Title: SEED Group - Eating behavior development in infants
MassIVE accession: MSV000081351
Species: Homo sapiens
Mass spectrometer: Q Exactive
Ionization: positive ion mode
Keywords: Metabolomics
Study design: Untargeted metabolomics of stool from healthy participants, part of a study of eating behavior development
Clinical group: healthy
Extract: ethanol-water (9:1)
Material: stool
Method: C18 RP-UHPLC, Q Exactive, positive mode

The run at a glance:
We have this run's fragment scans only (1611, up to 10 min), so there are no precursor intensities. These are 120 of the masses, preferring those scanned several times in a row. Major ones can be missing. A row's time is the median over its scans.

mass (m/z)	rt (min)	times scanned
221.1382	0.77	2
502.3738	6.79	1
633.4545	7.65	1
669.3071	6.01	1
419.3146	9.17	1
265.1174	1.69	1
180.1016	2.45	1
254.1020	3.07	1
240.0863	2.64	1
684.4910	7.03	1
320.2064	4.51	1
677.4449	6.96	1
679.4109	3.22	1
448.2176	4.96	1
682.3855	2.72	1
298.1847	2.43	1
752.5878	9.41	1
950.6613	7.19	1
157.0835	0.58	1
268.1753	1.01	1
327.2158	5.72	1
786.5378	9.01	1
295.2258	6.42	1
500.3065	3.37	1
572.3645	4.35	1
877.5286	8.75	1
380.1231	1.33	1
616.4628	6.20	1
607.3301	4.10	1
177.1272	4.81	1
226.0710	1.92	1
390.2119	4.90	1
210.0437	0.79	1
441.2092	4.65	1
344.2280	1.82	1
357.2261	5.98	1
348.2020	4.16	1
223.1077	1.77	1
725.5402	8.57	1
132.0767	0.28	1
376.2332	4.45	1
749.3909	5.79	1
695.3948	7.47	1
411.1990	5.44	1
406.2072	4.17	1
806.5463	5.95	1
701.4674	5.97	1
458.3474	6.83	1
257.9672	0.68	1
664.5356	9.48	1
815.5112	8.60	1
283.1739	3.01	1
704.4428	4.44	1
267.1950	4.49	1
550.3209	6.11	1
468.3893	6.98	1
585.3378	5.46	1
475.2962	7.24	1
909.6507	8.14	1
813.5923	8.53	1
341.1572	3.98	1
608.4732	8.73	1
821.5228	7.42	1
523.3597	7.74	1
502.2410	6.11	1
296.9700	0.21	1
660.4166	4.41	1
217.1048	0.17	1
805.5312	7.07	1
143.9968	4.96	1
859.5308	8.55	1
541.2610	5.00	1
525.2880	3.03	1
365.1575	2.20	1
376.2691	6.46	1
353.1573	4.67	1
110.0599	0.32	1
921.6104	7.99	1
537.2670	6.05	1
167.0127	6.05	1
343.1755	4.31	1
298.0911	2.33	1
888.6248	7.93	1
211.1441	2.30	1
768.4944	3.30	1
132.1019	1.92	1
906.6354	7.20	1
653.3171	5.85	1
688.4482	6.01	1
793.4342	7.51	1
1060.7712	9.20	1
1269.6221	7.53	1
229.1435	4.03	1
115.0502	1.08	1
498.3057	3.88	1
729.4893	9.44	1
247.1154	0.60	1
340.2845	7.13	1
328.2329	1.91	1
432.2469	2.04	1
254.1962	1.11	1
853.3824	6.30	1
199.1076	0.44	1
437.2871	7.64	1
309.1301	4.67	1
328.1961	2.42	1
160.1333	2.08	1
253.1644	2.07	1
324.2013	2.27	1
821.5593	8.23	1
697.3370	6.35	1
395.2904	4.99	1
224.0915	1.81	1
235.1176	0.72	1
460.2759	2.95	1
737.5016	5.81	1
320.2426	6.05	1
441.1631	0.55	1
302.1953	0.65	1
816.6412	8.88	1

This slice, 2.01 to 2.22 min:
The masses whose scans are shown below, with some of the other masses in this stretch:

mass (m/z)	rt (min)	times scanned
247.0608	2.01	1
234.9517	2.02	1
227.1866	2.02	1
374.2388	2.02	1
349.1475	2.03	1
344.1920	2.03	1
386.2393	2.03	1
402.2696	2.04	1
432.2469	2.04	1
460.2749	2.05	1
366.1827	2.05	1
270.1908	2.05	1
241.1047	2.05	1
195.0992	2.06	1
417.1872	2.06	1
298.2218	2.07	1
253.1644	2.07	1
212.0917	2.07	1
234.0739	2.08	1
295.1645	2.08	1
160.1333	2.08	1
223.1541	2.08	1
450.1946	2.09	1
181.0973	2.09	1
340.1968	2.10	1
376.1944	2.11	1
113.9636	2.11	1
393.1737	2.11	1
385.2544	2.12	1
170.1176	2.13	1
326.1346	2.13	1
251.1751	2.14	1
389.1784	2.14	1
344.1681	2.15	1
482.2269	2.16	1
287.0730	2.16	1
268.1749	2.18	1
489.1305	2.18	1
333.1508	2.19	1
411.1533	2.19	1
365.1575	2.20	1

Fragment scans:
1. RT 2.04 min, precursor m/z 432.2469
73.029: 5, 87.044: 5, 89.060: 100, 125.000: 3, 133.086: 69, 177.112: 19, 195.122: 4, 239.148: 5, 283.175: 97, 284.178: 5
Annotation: Small ions: 89.060 C4H9O2+.

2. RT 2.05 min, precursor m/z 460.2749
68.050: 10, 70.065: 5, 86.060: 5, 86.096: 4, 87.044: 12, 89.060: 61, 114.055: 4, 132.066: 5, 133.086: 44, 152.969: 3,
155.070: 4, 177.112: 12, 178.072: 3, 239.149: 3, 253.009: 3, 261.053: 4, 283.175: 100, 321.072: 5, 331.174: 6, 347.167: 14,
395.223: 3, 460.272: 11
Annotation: Ion formula probably C19H42NO11+. Estimated probability 0.66.
Peak assignments: 87.044 C4H7O2+ | 89.060 C4H9O2+ | 155.070 C8H11O3+ | 177.112 C8H17O4+ | 283.175 C12H27O7+ | 331.174 C16H27O7+ | 460.272 C19H42NO11+ precursor
Possible structures for C19H38O11 [M+NH4]+ (probability): O=C(O)CCOCCOCCOCCOCCOCCOCCOCCOCCO: 0.12 | OCCOCCOCCOCCOCCOCCOC1CC(CO)C(O)C(O)C1O (in silico): 0.05 | not listed: 0.83

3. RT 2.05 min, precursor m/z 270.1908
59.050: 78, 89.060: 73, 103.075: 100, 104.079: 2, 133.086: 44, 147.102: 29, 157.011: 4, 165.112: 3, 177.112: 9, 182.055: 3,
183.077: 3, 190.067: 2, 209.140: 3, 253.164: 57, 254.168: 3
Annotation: [M+NH4]+ of C11H24O6: 2,5,8,11,14-Pentaoxahexadecan-16-ol, COCCOCCOCCOCCOCCO. Estimated probability 0.93.
Peak assignments: 59.050 C3H7O+ | 89.060 C4H9O2+ | 103.075 C5H11O2+ (*CCOCCOC) | 147.102 C7H15O3+ (*CCOCCOCCOC) | 177.112 C8H17O4+ | 253.164 C11H25O6+ loss of NH3
Possible structures for C11H24O6 [M+NH4]+ (probability): 2,5,8,11,14-Pentaoxahexadecan-16-ol, COCCOCCOCCOCCOCCO: 0.93 | not listed: 0.07

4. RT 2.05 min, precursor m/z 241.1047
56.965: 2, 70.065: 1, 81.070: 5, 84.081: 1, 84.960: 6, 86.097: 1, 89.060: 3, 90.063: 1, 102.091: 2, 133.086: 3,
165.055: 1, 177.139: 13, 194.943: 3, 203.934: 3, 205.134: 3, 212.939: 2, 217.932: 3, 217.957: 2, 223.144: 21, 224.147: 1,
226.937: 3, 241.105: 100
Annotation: Small ions: 102.091 C5H12NO+, 89.060 C4H9O2+, 86.097 C5H12N+, 84.081 C5H10N+, 81.070 C6H9+, 70.065 C4H8N+.

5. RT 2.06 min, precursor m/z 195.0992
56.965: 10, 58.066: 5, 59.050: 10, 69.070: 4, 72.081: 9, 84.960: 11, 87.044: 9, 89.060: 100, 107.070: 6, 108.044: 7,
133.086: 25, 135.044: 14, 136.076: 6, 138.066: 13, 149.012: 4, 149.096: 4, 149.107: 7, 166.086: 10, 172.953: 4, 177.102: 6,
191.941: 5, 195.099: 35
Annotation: Small ions: 149.107 C9H13N2+, 138.066 C6H8N3O+, 136.076 C8H10NO+, 107.070 C4H11O3+, 89.060 C4H9O2+, 87.044 C4H7O2+, 72.081 C4H10N+, 59.050 C3H7O+, 58.066 C3H8N+.

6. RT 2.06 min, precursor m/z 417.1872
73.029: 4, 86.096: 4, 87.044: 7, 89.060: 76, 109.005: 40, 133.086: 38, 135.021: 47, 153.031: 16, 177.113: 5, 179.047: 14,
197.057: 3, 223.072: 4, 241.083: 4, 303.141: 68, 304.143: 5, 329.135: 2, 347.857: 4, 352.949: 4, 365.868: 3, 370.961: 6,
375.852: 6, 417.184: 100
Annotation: Ranked ion formulas (unconfirmed): C21H30NaO7+ 0.14. Small ions: 89.060 C4H9O2+, 87.044 C4H7O2+, 86.096 C5H12N+, 73.029 C3H5O2+.

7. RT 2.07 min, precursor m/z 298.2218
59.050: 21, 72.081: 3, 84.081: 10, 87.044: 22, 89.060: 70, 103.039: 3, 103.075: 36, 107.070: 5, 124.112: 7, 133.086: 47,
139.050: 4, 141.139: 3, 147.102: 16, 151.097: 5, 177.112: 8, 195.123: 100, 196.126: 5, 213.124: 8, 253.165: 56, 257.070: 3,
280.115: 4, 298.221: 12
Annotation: Ion formula probably C13H32NO6+. Estimated probability 0.61.
Peak assignments: 59.050 C3H7O+ | 87.044 C4H7O2+ | 89.060 C4H9O2+ | 103.075 C5H11O2+ | 107.070 C4H11O3+ | 147.102 C7H15O3+ | 151.097 C6H15O4+ | 195.123 C8H19O5+ | 253.165 C11H25O6+ loss of C2H7N | 298.221 C13H32NO6+ precursor

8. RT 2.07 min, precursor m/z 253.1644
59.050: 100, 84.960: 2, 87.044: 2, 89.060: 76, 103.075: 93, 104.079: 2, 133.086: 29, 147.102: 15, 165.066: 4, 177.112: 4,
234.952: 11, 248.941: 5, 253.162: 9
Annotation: Appears at about the same time as scan 3, and the two masses fit one molecule, C11H24O6, as [M+NH4]+ there and [M+H]+ here. The ion is then C11H25O6+.
Peak assignments: 59.050 C3H7O+ | 89.060 C4H9O2+ | 103.075 C5H11O2+ | 147.102 C7H15O3+ | 253.162 C11H25O6+ precursor

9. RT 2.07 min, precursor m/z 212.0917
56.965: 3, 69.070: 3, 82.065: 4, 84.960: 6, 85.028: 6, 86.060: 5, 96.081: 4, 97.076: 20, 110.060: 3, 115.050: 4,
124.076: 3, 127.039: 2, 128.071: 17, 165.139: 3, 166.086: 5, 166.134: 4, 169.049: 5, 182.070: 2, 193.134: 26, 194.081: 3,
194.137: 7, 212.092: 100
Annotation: C10H14NO4+; most likely C10H13NO4 as [M+H]+. No structure assigned.

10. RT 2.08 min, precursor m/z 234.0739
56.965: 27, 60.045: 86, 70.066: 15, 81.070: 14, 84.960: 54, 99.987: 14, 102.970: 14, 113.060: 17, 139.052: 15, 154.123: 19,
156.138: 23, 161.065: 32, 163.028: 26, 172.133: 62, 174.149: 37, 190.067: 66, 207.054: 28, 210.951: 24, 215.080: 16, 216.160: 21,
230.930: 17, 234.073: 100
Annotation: Appears at about the same time as scan 9, and together they fit one molecule, C10H13NO4, as [M+H]+ there and [M+Na]+ here. So this ion is probably C10H13NNaO4+.

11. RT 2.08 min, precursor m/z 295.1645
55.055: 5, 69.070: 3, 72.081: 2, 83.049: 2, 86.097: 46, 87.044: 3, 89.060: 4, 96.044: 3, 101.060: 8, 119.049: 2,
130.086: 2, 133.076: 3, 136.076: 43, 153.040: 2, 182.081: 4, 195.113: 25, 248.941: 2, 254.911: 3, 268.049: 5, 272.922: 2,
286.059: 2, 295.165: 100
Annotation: C15H23N2O4+; most likely C15H22N2O4 as [M+H]+. No structure assigned. Estimated probability 0.77.
Peak assignments: 55.055 C4H7+ | 69.070 C5H9+ | 72.081 C4H10N+ | 83.049 C5H7O+ | 86.097 C5H12N+ | 87.044 C4H7O2+ | 96.044 C5H6NO+ | 101.060 C5H9O2+ | 119.049 C8H7O+ | 130.086 C6H12NO2+ | 136.076 C8H10NO+ | 182.081 C9H12NO3+ | 195.113 C10H15N2O2+ | 295.165 C15H23N2O4+ precursor

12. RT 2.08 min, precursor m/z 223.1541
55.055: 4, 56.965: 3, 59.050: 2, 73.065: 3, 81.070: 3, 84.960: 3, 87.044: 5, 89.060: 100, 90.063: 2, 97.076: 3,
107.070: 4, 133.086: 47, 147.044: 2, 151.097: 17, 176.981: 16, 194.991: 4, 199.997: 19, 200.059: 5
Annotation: C10H23O5+; most likely C10H22O5 as [M+H]+. No structure assigned. Estimated probability 0.98.
Peak assignments: 87.044 C4H7O2+ | 89.060 C4H9O2+ | 151.097 C6H15O4+ loss of C4H8O

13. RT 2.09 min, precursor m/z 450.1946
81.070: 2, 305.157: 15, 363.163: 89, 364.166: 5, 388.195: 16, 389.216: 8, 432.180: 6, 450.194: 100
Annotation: Ranked ion formulas (unconfirmed): C23H32NO6S+ 0.42.

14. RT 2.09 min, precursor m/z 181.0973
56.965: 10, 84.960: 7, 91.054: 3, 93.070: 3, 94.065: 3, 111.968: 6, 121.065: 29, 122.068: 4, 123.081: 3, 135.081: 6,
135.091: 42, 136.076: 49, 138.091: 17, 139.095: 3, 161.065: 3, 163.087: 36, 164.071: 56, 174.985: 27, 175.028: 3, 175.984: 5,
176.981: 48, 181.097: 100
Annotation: Composition C9H13N2O2+; not identified further. Estimated probability 0.99.
Peak assignments: 91.054 C7H7+ loss of C2H6N2O2 | 93.070 C7H9+ loss of C2H4N2O2 | 94.065 C6H8N+ loss of C3H5NO2 | 121.065 C8H9O+ loss of CH4N2O | 123.081 C8H11O+ loss of CH2N2O | 135.091 C8H11N2+ loss of CH2O2 | 136.076 C8H10NO+ loss of CH3NO | 138.091 C8H12NO+ loss of HNCO | 163.087 C9H11N2O+ loss of H2O | 164.071 C9H10NO2+ loss of NH3 | 181.097 C9H13N2O2+ precursor

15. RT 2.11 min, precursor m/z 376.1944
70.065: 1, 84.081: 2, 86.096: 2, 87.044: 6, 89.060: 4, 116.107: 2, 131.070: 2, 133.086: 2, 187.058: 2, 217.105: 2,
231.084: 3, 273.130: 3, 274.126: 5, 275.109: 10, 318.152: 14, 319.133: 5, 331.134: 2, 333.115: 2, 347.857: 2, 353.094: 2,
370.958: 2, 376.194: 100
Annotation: Small ions: 116.107 C6H14NO+, 89.060 C4H9O2+, 87.044 C4H7O2+, 86.096 C5H12N+, 84.081 C5H10N+, 70.065 C4H8N+.

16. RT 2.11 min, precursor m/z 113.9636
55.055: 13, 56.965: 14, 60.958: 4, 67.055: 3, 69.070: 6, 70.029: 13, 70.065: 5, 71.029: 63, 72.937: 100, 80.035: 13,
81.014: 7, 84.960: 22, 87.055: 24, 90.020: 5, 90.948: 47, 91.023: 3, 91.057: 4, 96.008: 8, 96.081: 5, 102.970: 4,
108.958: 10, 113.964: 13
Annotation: Reads as iron adduct ion (FeC2H4NO+). This scan alone may not settle the call. Estimated probability 0.95.

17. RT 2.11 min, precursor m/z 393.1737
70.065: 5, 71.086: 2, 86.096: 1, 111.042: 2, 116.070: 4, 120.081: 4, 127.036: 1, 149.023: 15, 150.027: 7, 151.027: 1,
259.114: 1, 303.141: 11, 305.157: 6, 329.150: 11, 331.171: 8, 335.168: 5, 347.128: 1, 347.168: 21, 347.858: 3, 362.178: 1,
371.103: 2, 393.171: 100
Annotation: Losses from the precursor: CH2O2 to 347.168. Small ions: 120.081 C8H10N+, 116.070 C5H10NO2+, 86.096 C5H12N+, 71.086 C5H11+, 70.065 C4H8N+.

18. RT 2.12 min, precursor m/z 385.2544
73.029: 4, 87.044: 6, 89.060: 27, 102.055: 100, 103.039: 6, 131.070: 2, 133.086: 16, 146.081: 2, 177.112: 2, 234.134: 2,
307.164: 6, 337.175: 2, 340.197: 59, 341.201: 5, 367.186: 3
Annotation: Ion formula probably C16H37N2O8+. Another ion of the same compound would help confirm this. Estimated probability 0.59.
Peak assignments: 87.044 C4H7O2+ | 89.060 C4H9O2+ | 102.055 C4H8NO2+ | 103.039 C4H7O3+ | 340.197 C14H30NO8+ loss of C2H7N

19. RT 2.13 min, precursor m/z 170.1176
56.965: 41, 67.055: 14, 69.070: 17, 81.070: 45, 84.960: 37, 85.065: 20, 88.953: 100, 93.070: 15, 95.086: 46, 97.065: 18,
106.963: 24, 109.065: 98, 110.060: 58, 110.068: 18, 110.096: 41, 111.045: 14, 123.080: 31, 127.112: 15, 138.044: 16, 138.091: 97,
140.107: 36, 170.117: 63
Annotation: C9H16NO2+; most likely C9H15NO2 as [M+H]+. No structure assigned. Estimated probability 0.79.
Peak assignments: 67.055 C5H7+ | 69.070 C5H9+ | 81.070 C6H9+ loss of C3H7NO2 | 85.065 C5H9O+ loss of C4H7NO | 93.070 C7H9+ loss of C2H7NO2 | 95.086 C7H11+ loss of C2H5NO2 | 97.065 C6H9O+ loss of C3H7NO | 109.065 C7H9O+ loss of C2H7NO | 110.060 C6H8NO+ loss of C3H8O | 110.096 C7H12N+ loss of C2H4O2 | 111.045 C6H7O2+ loss of C3H9N | 123.080 C8H11O+ loss of CH5NO | 127.112 C8H15O+ loss of HNCO | 138.091 C8H12NO+ loss of CH4O | 140.107 C8H14NO+ loss of CH2O | 170.117 C9H16NO2+ precursor

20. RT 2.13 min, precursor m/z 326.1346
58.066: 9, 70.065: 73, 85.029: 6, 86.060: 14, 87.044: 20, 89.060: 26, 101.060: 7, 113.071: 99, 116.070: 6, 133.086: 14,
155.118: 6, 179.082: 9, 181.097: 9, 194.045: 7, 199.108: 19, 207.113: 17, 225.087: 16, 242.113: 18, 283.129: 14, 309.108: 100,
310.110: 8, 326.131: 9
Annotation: C14H20N3O6+; most likely C14H19N3O6 as [M+H]+. No structure assigned. Estimated probability 0.72.
Peak assignments: 58.066 C3H8N+ | 70.065 C4H8N+ | 85.029 C4H5O2+ | 86.060 C4H8NO+ | 87.044 C4H7O2+ | 89.060 C4H9O2+ | 101.060 C5H9O2+ | 113.071 C5H9N2O+ | 116.070 C5H10NO2+ | 155.118 C8H15N2O+ | 179.082 C9H11N2O2+ | 181.097 C9H13N2O2+ | 194.045 C9H8NO4+ | 199.108 C9H15N2O3+ | 207.113 C11H15N2O2+ | 225.087 C10H13N2O4+ | 242.113 C10H16N3O4+ loss of C4H4O2 | 283.129 C13H19N2O5+ loss of HNCO | 309.108 C14H17N2O6+ loss of NH3 | 326.131 C14H20N3O6+ precursor

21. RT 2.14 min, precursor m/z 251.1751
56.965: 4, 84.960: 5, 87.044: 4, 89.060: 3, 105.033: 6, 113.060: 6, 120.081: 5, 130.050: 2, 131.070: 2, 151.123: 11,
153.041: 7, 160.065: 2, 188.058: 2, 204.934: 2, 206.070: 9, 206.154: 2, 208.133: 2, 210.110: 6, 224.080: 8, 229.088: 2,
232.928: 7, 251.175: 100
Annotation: Ion formula probably C14H23N2O2+. This scan alone may not settle the call.

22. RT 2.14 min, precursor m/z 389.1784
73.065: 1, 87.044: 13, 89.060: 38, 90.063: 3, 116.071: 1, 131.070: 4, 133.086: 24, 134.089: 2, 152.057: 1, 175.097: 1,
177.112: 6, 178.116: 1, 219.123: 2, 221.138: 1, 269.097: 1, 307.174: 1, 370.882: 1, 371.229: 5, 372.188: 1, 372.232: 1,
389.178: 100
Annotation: Ranked ion formulas (unconfirmed): C18H29O9+ 0.13. Small ions: 131.070 C6H11O3+, 89.060 C4H9O2+, 87.044 C4H7O2+.

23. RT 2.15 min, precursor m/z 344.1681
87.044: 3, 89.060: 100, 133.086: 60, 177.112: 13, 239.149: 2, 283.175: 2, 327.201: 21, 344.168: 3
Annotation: C16H26NO7+; most likely C16H22O7 as [M+NH4]+. No structure assigned. Estimated probability 0.90.
Peak assignments: 89.060 C4H9O2+ | 177.112 C8H17O4+ | 344.168 C16H26NO7+ precursor

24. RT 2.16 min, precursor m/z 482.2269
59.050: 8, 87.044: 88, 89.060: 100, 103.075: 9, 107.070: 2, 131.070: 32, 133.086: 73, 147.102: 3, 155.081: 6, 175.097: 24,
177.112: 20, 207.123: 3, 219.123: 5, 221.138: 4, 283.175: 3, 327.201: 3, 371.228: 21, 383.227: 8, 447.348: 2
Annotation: Small ions: 155.081 C7H11N2O2+, 131.070 C6H11O3+, 103.075 C5H11O2+, 89.060 C4H9O2+, 87.044 C4H7O2+, 59.050 C3H7O+.

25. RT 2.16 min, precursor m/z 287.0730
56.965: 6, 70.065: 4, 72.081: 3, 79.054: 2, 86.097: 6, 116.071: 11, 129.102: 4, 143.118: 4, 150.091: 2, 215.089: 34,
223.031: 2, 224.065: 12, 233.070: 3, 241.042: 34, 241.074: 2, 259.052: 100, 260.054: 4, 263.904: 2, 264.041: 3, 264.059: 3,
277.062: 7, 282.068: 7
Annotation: Reads as metal adduct ion. Estimated probability 0.57.

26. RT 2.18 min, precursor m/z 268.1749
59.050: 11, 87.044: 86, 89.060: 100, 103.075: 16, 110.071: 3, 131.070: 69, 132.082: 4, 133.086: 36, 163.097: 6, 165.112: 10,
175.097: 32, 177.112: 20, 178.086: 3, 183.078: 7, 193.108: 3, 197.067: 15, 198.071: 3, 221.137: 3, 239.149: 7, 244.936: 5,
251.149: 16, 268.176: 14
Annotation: C11H26NO6+; most likely C11H22O6 as [M+NH4]+. No structure assigned. Estimated probability 0.94.
Peak assignments: 59.050 C3H7O+ | 87.044 C4H7O2+ | 89.060 C4H9O2+ | 103.075 C5H11O2+ | 131.070 C6H11O3+ | 163.097 C7H15O4+ | 165.112 C7H17O4+ | 175.097 C8H15O4+ | 177.112 C8H17O4+ loss of C3H9NO2 | 239.149 C10H23O6+ loss of CH3N | 251.149 C11H23O6+ loss of NH3 | 268.176 C11H26NO6+ precursor
Possible structures for C11H22O6 [M+NH4]+ (probability): COCCOCCOCCOCCOCC=O: 0.22 | methyl 3-[2-[2-(2-methoxyethoxy)ethoxy]ethoxy]propanoate, COCCOCCOCCOCCC(=O)OC: 0.14 | not listed: 0.64

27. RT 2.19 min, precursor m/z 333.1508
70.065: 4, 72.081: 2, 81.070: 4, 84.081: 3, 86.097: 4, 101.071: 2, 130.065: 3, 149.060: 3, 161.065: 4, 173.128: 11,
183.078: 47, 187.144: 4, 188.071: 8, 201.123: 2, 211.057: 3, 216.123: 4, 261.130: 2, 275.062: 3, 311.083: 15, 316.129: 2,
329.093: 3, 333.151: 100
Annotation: Small ions: 130.065 C9H8N+, 86.097 C5H12N+, 84.081 C5H10N+, 81.070 C6H9+, 72.081 C4H10N+, 70.065 C4H8N+.

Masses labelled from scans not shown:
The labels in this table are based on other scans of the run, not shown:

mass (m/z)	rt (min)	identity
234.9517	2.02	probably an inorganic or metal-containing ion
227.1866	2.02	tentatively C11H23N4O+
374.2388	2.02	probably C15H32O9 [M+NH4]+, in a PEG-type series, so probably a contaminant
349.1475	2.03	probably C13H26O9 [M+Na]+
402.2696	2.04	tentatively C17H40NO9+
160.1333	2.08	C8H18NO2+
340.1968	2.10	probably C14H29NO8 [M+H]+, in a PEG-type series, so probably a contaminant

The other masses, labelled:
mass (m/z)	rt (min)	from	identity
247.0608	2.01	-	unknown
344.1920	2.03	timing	probably [M+NH4]+ of the molecule that gives 349.1475 (C13H26O9)
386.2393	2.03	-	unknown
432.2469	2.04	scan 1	unknown
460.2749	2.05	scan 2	tentatively C19H42NO11+
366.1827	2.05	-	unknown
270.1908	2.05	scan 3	2,5,8,11,14-Pentaoxahexadecan-16-ol, C11H24O6 [M+NH4]+, usually a lab contaminant
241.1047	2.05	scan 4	unknown
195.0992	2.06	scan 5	unknown
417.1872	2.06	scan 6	unknown
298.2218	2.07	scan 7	tentatively C13H32NO6+
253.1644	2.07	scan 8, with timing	probably [M+H]+ of the molecule that gives 270.1908 (2,5,8,11,14-Pentaoxahexadecan-16-ol), usually a lab contaminant
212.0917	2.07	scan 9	probably C10H13NO4 [M+H]+
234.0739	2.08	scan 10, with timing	probably [M+Na]+ of the molecule that gives 212.0917 (C10H13NO4)
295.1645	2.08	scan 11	probably C15H22N2O4 [M+H]+
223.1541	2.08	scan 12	probably C10H22O5 [M+H]+
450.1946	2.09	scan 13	unknown
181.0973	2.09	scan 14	C9H13N2O2+
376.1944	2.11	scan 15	unknown
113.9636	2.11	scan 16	probably an iron adduct ion
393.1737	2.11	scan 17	unknown
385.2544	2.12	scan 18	tentatively C16H37N2O8+
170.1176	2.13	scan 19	probably C9H15NO2 [M+H]+
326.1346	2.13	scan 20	probably C14H19N3O6 [M+H]+
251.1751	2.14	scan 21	tentatively C14H23N2O2+
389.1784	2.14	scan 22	unknown
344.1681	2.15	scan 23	probably C16H22O7 [M+NH4]+
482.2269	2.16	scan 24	unknown
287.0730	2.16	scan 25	probably a metal adduct ion
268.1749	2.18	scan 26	probably C11H22O6 [M+NH4]+
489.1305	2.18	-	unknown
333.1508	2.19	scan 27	unknown
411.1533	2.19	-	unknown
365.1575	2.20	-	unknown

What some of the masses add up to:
- At 2.03 min, 2 masses probably come from one molecule, C13H26O9: 349.1475 [M+Na]+ and 344.1920 [M+NH4]+.
- At 2.05 min, 2 masses probably come from one molecule, 2,5,8,11,14-Pentaoxahexadecan-16-ol (C11H24O6), usually a lab contaminant: 270.1908 [M+NH4]+ and 253.1644 [M+H]+.
- At 2.07 min, 2 masses probably come from one molecule, C10H13NO4: 212.0917 [M+H]+ and 234.0739 [M+Na]+.